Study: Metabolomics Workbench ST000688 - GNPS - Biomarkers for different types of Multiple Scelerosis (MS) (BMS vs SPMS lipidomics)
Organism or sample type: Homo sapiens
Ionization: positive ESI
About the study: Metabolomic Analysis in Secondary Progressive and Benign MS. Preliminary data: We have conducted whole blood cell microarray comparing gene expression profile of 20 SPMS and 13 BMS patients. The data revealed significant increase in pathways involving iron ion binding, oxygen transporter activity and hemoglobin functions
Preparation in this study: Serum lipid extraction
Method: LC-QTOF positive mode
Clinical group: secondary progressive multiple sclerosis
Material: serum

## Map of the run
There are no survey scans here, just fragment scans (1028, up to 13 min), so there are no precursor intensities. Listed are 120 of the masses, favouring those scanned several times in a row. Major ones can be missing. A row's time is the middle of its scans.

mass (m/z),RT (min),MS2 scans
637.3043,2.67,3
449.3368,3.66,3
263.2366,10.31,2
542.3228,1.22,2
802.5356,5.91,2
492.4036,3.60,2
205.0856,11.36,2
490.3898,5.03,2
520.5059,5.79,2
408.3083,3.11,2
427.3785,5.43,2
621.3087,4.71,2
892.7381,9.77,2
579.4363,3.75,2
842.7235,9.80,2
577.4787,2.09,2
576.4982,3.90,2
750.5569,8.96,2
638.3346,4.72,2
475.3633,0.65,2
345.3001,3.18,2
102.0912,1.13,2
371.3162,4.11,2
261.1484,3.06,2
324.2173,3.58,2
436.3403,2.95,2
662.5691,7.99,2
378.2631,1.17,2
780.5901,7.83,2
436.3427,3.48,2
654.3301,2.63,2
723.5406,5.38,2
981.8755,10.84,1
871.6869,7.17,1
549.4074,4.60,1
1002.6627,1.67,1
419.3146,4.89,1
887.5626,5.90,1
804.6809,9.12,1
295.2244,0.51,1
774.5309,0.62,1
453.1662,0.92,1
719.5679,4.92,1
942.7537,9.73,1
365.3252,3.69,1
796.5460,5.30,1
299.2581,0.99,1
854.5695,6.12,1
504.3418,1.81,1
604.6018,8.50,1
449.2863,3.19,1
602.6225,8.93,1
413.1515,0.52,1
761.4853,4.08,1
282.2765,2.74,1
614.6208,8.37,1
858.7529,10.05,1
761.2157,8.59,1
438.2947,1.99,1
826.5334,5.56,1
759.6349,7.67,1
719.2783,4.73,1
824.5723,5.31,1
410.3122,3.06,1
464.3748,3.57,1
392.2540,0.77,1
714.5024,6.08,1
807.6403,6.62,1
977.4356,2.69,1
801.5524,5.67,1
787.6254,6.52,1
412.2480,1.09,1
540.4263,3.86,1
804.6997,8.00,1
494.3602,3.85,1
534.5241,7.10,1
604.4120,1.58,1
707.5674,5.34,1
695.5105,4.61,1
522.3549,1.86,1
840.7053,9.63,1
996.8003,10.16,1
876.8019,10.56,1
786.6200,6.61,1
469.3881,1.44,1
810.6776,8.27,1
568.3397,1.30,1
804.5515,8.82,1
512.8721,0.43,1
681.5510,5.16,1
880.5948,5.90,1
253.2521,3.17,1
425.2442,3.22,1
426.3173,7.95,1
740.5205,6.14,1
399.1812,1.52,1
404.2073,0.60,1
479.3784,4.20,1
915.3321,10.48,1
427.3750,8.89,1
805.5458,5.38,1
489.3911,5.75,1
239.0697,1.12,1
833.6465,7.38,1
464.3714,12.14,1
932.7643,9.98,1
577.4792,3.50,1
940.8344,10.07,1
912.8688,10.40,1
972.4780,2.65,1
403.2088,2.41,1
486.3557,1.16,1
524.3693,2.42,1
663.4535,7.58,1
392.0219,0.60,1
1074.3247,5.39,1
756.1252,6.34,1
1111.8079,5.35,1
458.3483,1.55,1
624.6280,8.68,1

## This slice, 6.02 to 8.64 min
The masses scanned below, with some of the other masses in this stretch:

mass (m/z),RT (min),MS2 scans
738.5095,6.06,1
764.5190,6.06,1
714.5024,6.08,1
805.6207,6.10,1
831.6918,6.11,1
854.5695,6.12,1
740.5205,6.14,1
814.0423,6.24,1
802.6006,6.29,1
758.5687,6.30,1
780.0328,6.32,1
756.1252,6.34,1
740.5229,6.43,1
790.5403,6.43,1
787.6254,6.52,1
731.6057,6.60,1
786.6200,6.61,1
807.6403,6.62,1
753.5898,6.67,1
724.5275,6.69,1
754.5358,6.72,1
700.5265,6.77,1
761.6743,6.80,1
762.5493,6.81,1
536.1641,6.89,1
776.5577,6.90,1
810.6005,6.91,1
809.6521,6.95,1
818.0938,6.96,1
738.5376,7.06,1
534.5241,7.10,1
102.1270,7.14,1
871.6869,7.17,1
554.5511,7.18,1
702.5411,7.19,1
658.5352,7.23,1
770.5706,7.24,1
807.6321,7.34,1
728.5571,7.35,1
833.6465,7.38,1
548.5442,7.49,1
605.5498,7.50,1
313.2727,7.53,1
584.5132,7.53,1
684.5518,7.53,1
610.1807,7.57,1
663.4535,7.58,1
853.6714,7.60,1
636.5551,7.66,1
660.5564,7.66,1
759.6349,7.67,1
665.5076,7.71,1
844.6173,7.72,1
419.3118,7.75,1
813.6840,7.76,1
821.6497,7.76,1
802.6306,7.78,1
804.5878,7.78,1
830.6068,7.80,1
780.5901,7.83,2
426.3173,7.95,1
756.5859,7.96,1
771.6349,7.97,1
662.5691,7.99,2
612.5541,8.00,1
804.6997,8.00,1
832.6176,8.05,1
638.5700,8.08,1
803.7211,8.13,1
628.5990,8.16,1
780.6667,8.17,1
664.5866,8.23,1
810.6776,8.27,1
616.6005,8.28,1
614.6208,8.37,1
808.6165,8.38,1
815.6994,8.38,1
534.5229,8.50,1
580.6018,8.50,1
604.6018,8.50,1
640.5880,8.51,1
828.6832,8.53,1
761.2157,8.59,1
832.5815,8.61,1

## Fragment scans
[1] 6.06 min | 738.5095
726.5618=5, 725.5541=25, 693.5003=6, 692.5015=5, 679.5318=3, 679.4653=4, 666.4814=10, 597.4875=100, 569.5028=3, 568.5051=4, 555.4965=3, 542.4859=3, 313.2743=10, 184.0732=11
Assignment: Composition C41H73NO8P+; not identified further. Likely class: Glycerophospholipids.
Peak formulas, by exact mass: m/z 184.0732 C5H15NO4P+ | m/z 313.2743 C19H37O3+ | m/z 597.4875 C39H65O4+ | m/z 666.4814 C38H69NO6P+ (loss of C3H4O2) | m/z 679.4653 C39H68O7P+ (loss of C2H5NO) | m/z 692.5015 C40H71NO6P+ (loss of CH2O2)

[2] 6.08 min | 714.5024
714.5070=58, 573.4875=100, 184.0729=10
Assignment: Tentative composition C39H73NO8P+.
Peak formulas, by exact mass: m/z 184.0729 C5H15NO4P+ | m/z 573.4875 C37H65O4+ | m/z 714.5070 precursor

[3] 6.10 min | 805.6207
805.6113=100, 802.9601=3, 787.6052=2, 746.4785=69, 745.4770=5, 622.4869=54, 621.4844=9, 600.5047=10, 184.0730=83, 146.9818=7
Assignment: C47H86N2O6P+; most likely C47H85N2O6P as [M+H]+. No structure assigned. This scan alone may not settle the call.
Peak formulas, by exact mass: m/z 184.0730 C5H15NO4P+

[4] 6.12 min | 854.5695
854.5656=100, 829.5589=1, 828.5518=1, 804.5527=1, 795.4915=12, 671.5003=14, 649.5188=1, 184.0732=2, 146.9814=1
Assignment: C48H82NNaO8P+; most likely C48H82NO8P as [M+Na]+. No structure assigned. Likely class: Glycerophospholipids.
Peak formulas, by exact mass: m/z 795.4915 C45H73NaO8P+ (loss of C3H9N) | m/z 854.5656 precursor

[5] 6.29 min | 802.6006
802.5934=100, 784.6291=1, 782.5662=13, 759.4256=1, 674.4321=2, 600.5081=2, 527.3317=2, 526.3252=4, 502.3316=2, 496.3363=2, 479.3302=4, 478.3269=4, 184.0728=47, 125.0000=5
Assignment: C44H85NO9P+; most likely C44H84NO9P as [M+H]+. No structure assigned.
Peak formulas, by exact mass: m/z 125.0000 C2H6O4P+ | m/z 184.0728 C5H15NO4P+ | m/z 478.3269 C24H49NO6P+ | m/z 496.3363 C24H51NO7P+ | m/z 502.3316 C26H49NO6P+ | m/z 527.3317 C25H52O9P+ | m/z 802.5934 precursor

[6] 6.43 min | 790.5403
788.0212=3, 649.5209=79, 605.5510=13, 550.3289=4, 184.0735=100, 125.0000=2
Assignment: Tentative composition C45H77NO8P+.
Peak formulas, by exact mass: m/z 184.0735 C5H15NO4P+ | m/z 550.3289 C30H49NO6P+ | m/z 605.5510 C39H73O4+ | m/z 649.5209 C43H69O4+

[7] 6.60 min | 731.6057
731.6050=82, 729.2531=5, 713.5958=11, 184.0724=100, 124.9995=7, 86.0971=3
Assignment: Level 3: SM 36:1;O2 | C41H83N2O6P | [M+H]+. Sum composition; the individual chains are not resolved.
Peak formulas, by exact mass: m/z 124.9995 C2H6O4P+ | m/z 184.0724 C5H15NO4P+ | m/z 713.5958 C41H82N2O5P+ (loss of H2O) | m/z 731.6050 precursor

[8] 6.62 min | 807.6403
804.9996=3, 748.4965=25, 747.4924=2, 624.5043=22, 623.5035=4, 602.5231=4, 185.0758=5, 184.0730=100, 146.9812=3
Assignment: A weak lead: SM 42:5;O2, C47H87N2O6P, [M+H]+.
Peak formulas, by exact mass: m/z 184.0730 C5H15NO4P+

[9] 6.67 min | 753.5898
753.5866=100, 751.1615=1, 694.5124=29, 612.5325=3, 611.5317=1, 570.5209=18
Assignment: Elutes with scan 7, and together they fit one molecule, C41H83N2O6P, as [M+H]+ there and [M+Na]+ here. Probably SM 36:1;O2, C41H83N2O6P, as [M+Na]+.
Peak formulas, by exact mass: m/z 694.5124 C38H74NNaO6P+ (loss of C3H9N) | m/z 753.5866 precursor

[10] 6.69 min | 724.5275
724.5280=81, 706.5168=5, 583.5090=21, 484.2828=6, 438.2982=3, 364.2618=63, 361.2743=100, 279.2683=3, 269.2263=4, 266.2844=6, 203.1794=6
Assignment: A weak lead: PE O-36:5, C41H74NO7P, [M+H]+.
Peak formulas, by exact mass: m/z 203.1794 C15H23+ | m/z 266.2844 C18H36N+ | m/z 269.2263 C20H29+ | m/z 361.2743 C23H37O3+ | m/z 484.2828 C25H43NO6P+ | m/z 583.5090 C39H67O3+ | m/z 706.5168 C41H73NO6P+ (loss of H2O) | m/z 724.5280 precursor

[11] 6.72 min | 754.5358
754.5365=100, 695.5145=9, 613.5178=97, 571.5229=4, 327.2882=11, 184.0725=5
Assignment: Lipid: PE 37:4 (C42H76NO8P, [M+H]+).
Peak formulas, by exact mass: m/z 327.2882 C20H39O3+ | m/z 613.5178 C40H69O4+ | m/z 754.5365 precursor

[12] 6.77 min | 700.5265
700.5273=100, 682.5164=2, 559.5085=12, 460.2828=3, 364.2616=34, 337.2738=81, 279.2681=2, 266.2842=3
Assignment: A weak lead: PE O-34:3, C39H74NO7P, [M+H]+.
Peak formulas, by exact mass: m/z 337.2738 C21H37O3+ | m/z 559.5085 C37H67O3+ | m/z 700.5273 precursor

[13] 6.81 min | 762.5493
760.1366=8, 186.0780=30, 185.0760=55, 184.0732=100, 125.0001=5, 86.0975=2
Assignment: Tentative composition C44H77NO7P+. Likely class: Glycerophospholipids.
Peak formulas, by exact mass: m/z 125.0001 C2H6O4P+ | m/z 184.0732 C5H15NO4P+

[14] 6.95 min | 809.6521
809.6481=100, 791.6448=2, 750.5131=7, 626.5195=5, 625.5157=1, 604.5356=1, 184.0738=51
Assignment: C47H90N2O6P+; most likely C47H89N2O6P as [M+H]+. No structure assigned. This scan alone may not settle the call.
Peak formulas, by exact mass: m/z 184.0738 C5H15NO4P+ | m/z 809.6481 precursor

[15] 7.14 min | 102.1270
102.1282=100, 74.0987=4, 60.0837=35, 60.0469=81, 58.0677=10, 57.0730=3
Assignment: Tentative composition C6H16N+.

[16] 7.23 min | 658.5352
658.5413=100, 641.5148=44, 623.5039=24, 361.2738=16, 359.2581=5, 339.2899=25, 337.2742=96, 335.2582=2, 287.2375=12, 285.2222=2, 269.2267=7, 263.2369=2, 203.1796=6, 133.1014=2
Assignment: C41H68O5, [M+NH4]+: DG 18:2_20:4 or an isomer (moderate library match).
Peak formulas, by exact mass: m/z 133.1014 C10H13+ | m/z 203.1796 C15H23+ | m/z 263.2369 C18H31O+ | m/z 269.2267 C20H29+ | m/z 287.2375 C20H31O+ | m/z 335.2582 C21H35O3+ | m/z 337.2742 C21H37O3+ | m/z 339.2899 C21H39O3+ | m/z 361.2738 C23H37O3+ | m/z 623.5039 C41H67O4+ (loss of H2O + NH3) | m/z 641.5148 C41H69O5+ (loss of NH3) | m/z 658.5413 precursor

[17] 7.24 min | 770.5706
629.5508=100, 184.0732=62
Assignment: Composition C43H81NO8P+; not identified further. Likely class: Glycerophospholipids.
Peak formulas, by exact mass: m/z 184.0732 C5H15NO4P+ | m/z 629.5508 C41H73O4+

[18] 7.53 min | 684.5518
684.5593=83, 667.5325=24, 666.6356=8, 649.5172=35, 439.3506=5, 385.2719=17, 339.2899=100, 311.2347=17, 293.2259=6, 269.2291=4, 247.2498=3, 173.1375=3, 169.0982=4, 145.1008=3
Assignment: Lipid: DG 18:1_22:6 (C43H70O5, [M+NH4]+).
Peak formulas, by exact mass: m/z 293.2259 C22H29+ | m/z 311.2347 C22H31O+ | m/z 339.2899 C21H39O3+ | m/z 385.2719 C25H37O3+ | m/z 649.5172 C43H69O4+ (loss of H2O + NH3) | m/z 667.5325 C43H71O5+ (loss of NH3) | m/z 684.5593 precursor

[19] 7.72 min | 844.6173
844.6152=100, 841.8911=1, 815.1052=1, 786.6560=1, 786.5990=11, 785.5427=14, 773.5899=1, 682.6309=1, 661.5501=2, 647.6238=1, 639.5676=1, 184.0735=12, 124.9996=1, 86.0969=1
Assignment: C48H88NNaO7P+; most likely C48H88NO7P as [M+Na]+. No structure assigned. Likely class: Glycerophospholipids.
Peak formulas, by exact mass: m/z 86.0969 C5H12N+ | m/z 785.5427 C45H79NaO7P+ (loss of C3H9N) | m/z 844.6152 precursor

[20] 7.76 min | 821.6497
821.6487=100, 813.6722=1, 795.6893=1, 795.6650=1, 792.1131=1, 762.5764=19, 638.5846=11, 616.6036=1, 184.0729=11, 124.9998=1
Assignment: C46H91N2NaO6P+; most likely C46H91N2O6P as [M+Na]+. No structure assigned. Likely class: Sphingolipids.
Peak formulas, by exact mass: m/z 762.5764 C43H82NNaO6P+ (loss of C3H9N) | m/z 821.6487 precursor

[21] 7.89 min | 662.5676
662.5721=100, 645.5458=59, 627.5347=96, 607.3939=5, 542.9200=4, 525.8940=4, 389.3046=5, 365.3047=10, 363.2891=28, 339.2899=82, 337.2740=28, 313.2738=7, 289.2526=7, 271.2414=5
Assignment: Fragments are those of a diacylglycerol. Mass fits DG 38:4, C41H72O5, as [M+NH4]+. Sum composition; the individual chains are not resolved.
Peak formulas, by exact mass: m/z 271.2414 C20H31+ | m/z 289.2526 C20H33O+ | m/z 313.2738 C19H37O3+ | m/z 337.2740 C21H37O3+ | m/z 339.2899 C21H39O3+ | m/z 363.2891 C23H39O3+ | m/z 365.3047 C23H41O3+ | m/z 389.3046 C25H41O3+ | m/z 627.5347 C41H71O4+ (loss of H2O + NH3) | m/z 645.5458 C41H73O5+ (loss of NH3) | m/z 662.5721 precursor

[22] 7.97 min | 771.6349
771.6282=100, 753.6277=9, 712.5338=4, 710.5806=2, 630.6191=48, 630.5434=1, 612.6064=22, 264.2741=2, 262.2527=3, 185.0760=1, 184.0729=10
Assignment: Mass differences fit H2O to 753.6277, C2H8NO4P to 630.6191. No formula scored well. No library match.

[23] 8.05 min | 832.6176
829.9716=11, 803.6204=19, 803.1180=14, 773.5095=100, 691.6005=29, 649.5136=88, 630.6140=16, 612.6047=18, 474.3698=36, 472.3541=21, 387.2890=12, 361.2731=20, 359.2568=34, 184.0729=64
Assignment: The ion is best explained as C49H87NO7P+.
Peak formulas, by exact mass: m/z 184.0729 C5H15NO4P+ | m/z 359.2568 C23H35O3+ | m/z 361.2731 C23H37O3+ | m/z 387.2890 C25H39O3+ | m/z 472.3541 C26H51NO4P+ | m/z 474.3698 C26H53NO4P+ | m/z 649.5136 C36H74O7P+ | m/z 803.6204 C48H86NO6P+•

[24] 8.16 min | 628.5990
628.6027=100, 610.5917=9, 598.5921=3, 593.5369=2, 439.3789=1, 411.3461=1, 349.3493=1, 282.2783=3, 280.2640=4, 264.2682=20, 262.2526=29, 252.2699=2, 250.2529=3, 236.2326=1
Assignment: Cer 42:3;O2, C42H79NO3, [M+H-H2O]+; ceramide by its class-specific fragments.
Peak formulas, by exact mass: m/z 250.2529 C17H32N+ | m/z 252.2699 C17H34N+ | m/z 262.2526 C18H32N+ | m/z 264.2682 C18H34N+ | m/z 280.2640 C18H34NO+ | m/z 282.2783 C18H36NO+ | m/z 598.5921 C41H76NO+ (loss of CH2O) | m/z 610.5917 C42H76NO+ (loss of H2O) | m/z 628.6027 precursor

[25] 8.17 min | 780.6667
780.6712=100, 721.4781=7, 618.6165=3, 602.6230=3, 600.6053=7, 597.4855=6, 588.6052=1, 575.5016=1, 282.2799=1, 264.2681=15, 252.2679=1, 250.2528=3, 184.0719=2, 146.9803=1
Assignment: C47H90NO7+; most likely C47H91NO8 as [M+H-H2O]+. No structure assigned.
Peak formulas, by exact mass: m/z 250.2528 C17H32N+ | m/z 252.2679 C17H34N+ | m/z 264.2681 C18H34N+ | m/z 282.2799 C18H36NO+ | m/z 575.5016 C37H67O4+ | m/z 588.6052 C40H78NO+ | m/z 600.6053 C41H78NO+ | m/z 602.6230 C41H80NO+ | m/z 618.6165 C41H80NO2+ | m/z 780.6712 precursor

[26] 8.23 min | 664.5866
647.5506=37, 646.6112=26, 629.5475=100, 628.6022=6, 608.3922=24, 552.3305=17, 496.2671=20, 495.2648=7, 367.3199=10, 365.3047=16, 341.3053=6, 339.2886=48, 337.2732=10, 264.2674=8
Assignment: Composition C41H78NO5+; not identified further. Likely class: Glycerolipids.
Peak formulas, by exact mass: m/z 264.2674 C18H34N+ | m/z 337.2732 C21H37O3+ | m/z 339.2886 C21H39O3+ | m/z 341.3053 C21H41O3+ | m/z 365.3047 C23H41O3+ | m/z 367.3199 C23H43O3+ | m/z 629.5475 C41H73O4+ (loss of H2O + NH3)

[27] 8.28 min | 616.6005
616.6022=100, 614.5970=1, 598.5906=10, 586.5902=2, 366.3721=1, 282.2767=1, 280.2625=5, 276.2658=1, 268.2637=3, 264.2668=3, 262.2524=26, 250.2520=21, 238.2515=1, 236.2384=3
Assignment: Composition C41H78NO2+; not identified further. Likely class: Fatty Acyls.
Peak formulas, by exact mass: m/z 236.2384 C16H30N+ | m/z 238.2515 C16H32N+ | m/z 250.2520 C17H32N+ | m/z 262.2524 C18H32N+ | m/z 264.2668 C18H34N+ | m/z 268.2637 C17H34NO+ | m/z 280.2625 C18H34NO+ | m/z 586.5902 C40H76NO+ (loss of CH2O) | m/z 598.5906 C41H76NO+ (loss of H2O) | m/z 616.6022 precursor

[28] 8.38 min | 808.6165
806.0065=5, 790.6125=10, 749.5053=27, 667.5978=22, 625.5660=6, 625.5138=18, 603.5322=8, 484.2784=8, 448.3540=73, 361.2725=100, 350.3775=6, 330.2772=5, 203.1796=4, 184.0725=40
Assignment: Composition C47H87NO7P+; not identified further. Likely class: Glycerophospholipids.
Peak formulas, by exact mass: m/z 184.0725 C5H15NO4P+ | m/z 203.1796 C15H23+ | m/z 330.2772 C22H36NO+ | m/z 350.3775 C24H48N+ | m/z 361.2725 C23H37O3+ | m/z 448.3540 C24H51NO4P+ | m/z 484.2784 C25H43NO6P+ | m/z 603.5322 C39H71O4+ | m/z 625.5138 C34H74O7P+ | m/z 667.5978 C45H79O3+ | m/z 790.6125 C47H85NO6P+ (loss of H2O)

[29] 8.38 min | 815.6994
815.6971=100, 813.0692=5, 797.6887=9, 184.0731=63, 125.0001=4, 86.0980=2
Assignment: sphingomyelin; SM 42:1;O2; C47H95N2O6P; [M+H]+.
Peak formulas, by exact mass: m/z 125.0001 C2H6O4P+ | m/z 184.0731 C5H15NO4P+ | m/z 797.6887 C47H94N2O5P+ (loss of H2O) | m/z 815.6971 precursor

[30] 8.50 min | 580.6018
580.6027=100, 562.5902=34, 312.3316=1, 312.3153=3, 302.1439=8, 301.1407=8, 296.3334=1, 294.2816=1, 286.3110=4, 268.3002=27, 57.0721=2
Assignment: C38H78NO2+; most likely C38H77NO2 as [M+H]+. No structure assigned.
Peak formulas, by exact mass: m/z 268.3002 C18H38N+ | m/z 286.3110 C18H40NO+ | m/z 562.5902 C38H76NO+ (loss of H2O) | m/z 580.6027 precursor
Structure candidates for C38H77NO2 [M+H]+, most likely first: N-[(2S,3R)-3-hydroxyoctadecan-2-yl]icosanamide, CCCCCCCCCCCCCCCCCCCC(=O)NC(C)C(O)CCCCCCCCCCCCCCC (0.29) | N-(1-hydroxyoctadecan-2-yl)icosanamide, CCCCCCCCCCCCCCCCCCCC(=O)NC(CO)CCCCCCCCCCCCCCCC (0.10) | something else (0.61)

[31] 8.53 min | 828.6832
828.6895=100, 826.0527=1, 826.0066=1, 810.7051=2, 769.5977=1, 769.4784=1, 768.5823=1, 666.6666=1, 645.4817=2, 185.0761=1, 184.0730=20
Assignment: Level 3: PC O-40:2 | C48H94NO7P | [M+H]+.
Peak formulas, by exact mass: m/z 184.0730 C5H15NO4P+ | m/z 645.4817 C36H70O7P+ | m/z 828.6895 precursor

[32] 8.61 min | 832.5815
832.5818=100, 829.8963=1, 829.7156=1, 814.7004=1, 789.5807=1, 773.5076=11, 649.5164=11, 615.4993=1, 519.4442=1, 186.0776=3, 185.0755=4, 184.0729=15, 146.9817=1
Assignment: C48H83NO8P+; most likely C48H82NO8P as [M+H]+. No structure assigned. Likely class: Glycerophospholipids.
Peak formulas, by exact mass: m/z 184.0729 C5H15NO4P+ | m/z 615.4993 C39H67O5+ | m/z 773.5076 C45H74O8P+ (loss of C3H9N) | m/z 789.5807 C47H82O7P+ (loss of HNCO) | m/z 832.5818 precursor

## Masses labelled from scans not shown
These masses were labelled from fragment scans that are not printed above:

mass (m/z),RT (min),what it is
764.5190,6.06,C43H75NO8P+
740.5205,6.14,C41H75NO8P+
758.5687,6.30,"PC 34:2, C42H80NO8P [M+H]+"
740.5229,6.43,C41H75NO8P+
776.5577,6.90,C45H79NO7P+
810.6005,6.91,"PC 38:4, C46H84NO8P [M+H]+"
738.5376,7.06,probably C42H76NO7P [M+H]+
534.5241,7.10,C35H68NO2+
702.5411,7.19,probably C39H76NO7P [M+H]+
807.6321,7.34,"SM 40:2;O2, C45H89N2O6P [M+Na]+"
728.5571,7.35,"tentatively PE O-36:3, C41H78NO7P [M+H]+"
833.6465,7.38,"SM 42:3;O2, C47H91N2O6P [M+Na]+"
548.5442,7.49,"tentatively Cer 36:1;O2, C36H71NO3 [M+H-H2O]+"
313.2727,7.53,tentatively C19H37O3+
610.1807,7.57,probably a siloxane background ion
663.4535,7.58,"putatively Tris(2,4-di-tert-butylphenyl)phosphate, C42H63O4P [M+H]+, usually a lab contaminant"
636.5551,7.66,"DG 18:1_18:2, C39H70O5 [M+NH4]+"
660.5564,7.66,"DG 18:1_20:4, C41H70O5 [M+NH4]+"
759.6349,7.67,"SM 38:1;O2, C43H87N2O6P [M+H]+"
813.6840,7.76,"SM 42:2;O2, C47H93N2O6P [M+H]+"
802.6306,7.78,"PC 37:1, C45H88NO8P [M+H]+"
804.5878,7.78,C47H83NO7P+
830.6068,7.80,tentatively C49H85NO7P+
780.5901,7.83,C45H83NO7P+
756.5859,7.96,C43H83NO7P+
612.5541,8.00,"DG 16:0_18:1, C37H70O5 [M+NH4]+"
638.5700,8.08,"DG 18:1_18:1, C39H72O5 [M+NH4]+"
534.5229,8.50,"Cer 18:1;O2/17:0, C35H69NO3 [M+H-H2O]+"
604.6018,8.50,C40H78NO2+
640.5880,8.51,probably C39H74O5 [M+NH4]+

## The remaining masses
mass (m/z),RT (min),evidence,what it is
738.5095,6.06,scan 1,C41H73NO8P+
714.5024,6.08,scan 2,tentatively C39H73NO8P+
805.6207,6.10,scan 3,probably C47H85N2O6P [M+H]+
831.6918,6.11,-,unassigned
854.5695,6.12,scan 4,probably C48H82NO8P [M+Na]+
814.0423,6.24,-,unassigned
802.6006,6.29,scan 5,probably C44H84NO9P [M+H]+
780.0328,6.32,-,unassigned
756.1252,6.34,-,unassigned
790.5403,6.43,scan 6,tentatively C45H77NO8P+
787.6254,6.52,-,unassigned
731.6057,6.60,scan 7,"SM 36:1;O2, C41H83N2O6P [M+H]+"
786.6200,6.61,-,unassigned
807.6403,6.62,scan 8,"tentatively SM 42:5;O2, C47H87N2O6P [M+H]+"
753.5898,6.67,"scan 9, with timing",probably [M+Na]+ of the molecule that gives 731.6057 (SM 36:1;O2)
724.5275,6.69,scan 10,"tentatively PE O-36:5, C41H74NO7P [M+H]+"
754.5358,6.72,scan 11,"PE 37:4, C42H76NO8P [M+H]+"
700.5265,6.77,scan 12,"tentatively PE O-34:3, C39H74NO7P [M+H]+"
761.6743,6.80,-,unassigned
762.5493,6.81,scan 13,tentatively C44H77NO7P+
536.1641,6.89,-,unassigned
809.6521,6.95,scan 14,probably C47H89N2O6P [M+H]+
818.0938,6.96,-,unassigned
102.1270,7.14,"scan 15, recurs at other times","tentatively C6H16N+ (perhaps background, or a peak's tail)"
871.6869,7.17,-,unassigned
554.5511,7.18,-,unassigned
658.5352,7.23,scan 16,"tentatively DG 18:2_20:4 or an isomer, C41H68O5 [M+NH4]+"
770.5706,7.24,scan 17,C43H81NO8P+
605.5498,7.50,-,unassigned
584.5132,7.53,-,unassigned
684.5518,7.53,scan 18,"DG 18:1_22:6, C43H70O5 [M+NH4]+"
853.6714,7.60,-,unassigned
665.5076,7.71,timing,probably [M+Na]+ of the molecule that gives 660.5564 (DG 18:1_20:4)
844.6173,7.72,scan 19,probably C48H88NO7P [M+Na]+
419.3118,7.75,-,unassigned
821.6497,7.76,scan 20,probably C46H91N2O6P [M+Na]+
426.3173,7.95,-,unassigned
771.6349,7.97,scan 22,unassigned
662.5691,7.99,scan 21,"DG 38:4, C41H72O5 [M+NH4]+"
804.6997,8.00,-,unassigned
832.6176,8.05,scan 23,C49H87NO7P+
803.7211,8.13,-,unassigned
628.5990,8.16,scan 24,"Cer 42:3;O2, C42H79NO3 [M+H-H2O]+"
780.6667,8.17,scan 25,probably C47H91NO8 [M+H-H2O]+
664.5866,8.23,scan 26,C41H78NO5+
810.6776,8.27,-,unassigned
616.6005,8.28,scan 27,C41H78NO2+
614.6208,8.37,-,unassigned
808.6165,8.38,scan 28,C47H87NO7P+
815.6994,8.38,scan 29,"SM 42:1;O2, C47H95N2O6P [M+H]+"
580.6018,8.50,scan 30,probably C38H77NO2 [M+H]+
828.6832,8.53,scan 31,"PC O-40:2, C48H94NO7P [M+H]+"
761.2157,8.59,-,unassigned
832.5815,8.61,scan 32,probably C48H82NO8P [M+H]+

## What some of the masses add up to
- At 6.60 min, 2 masses probably come from one molecule, SM 36:1;O2 (C41H83N2O6P): 731.6057 [M+H]+ and 753.5898 [M+Na]+.
- At 7.66 min, 2 masses probably come from one molecule, DG 18:1_20:4 (C41H70O5): 660.5564 [M+NH4]+ and 665.5076 [M+Na]+.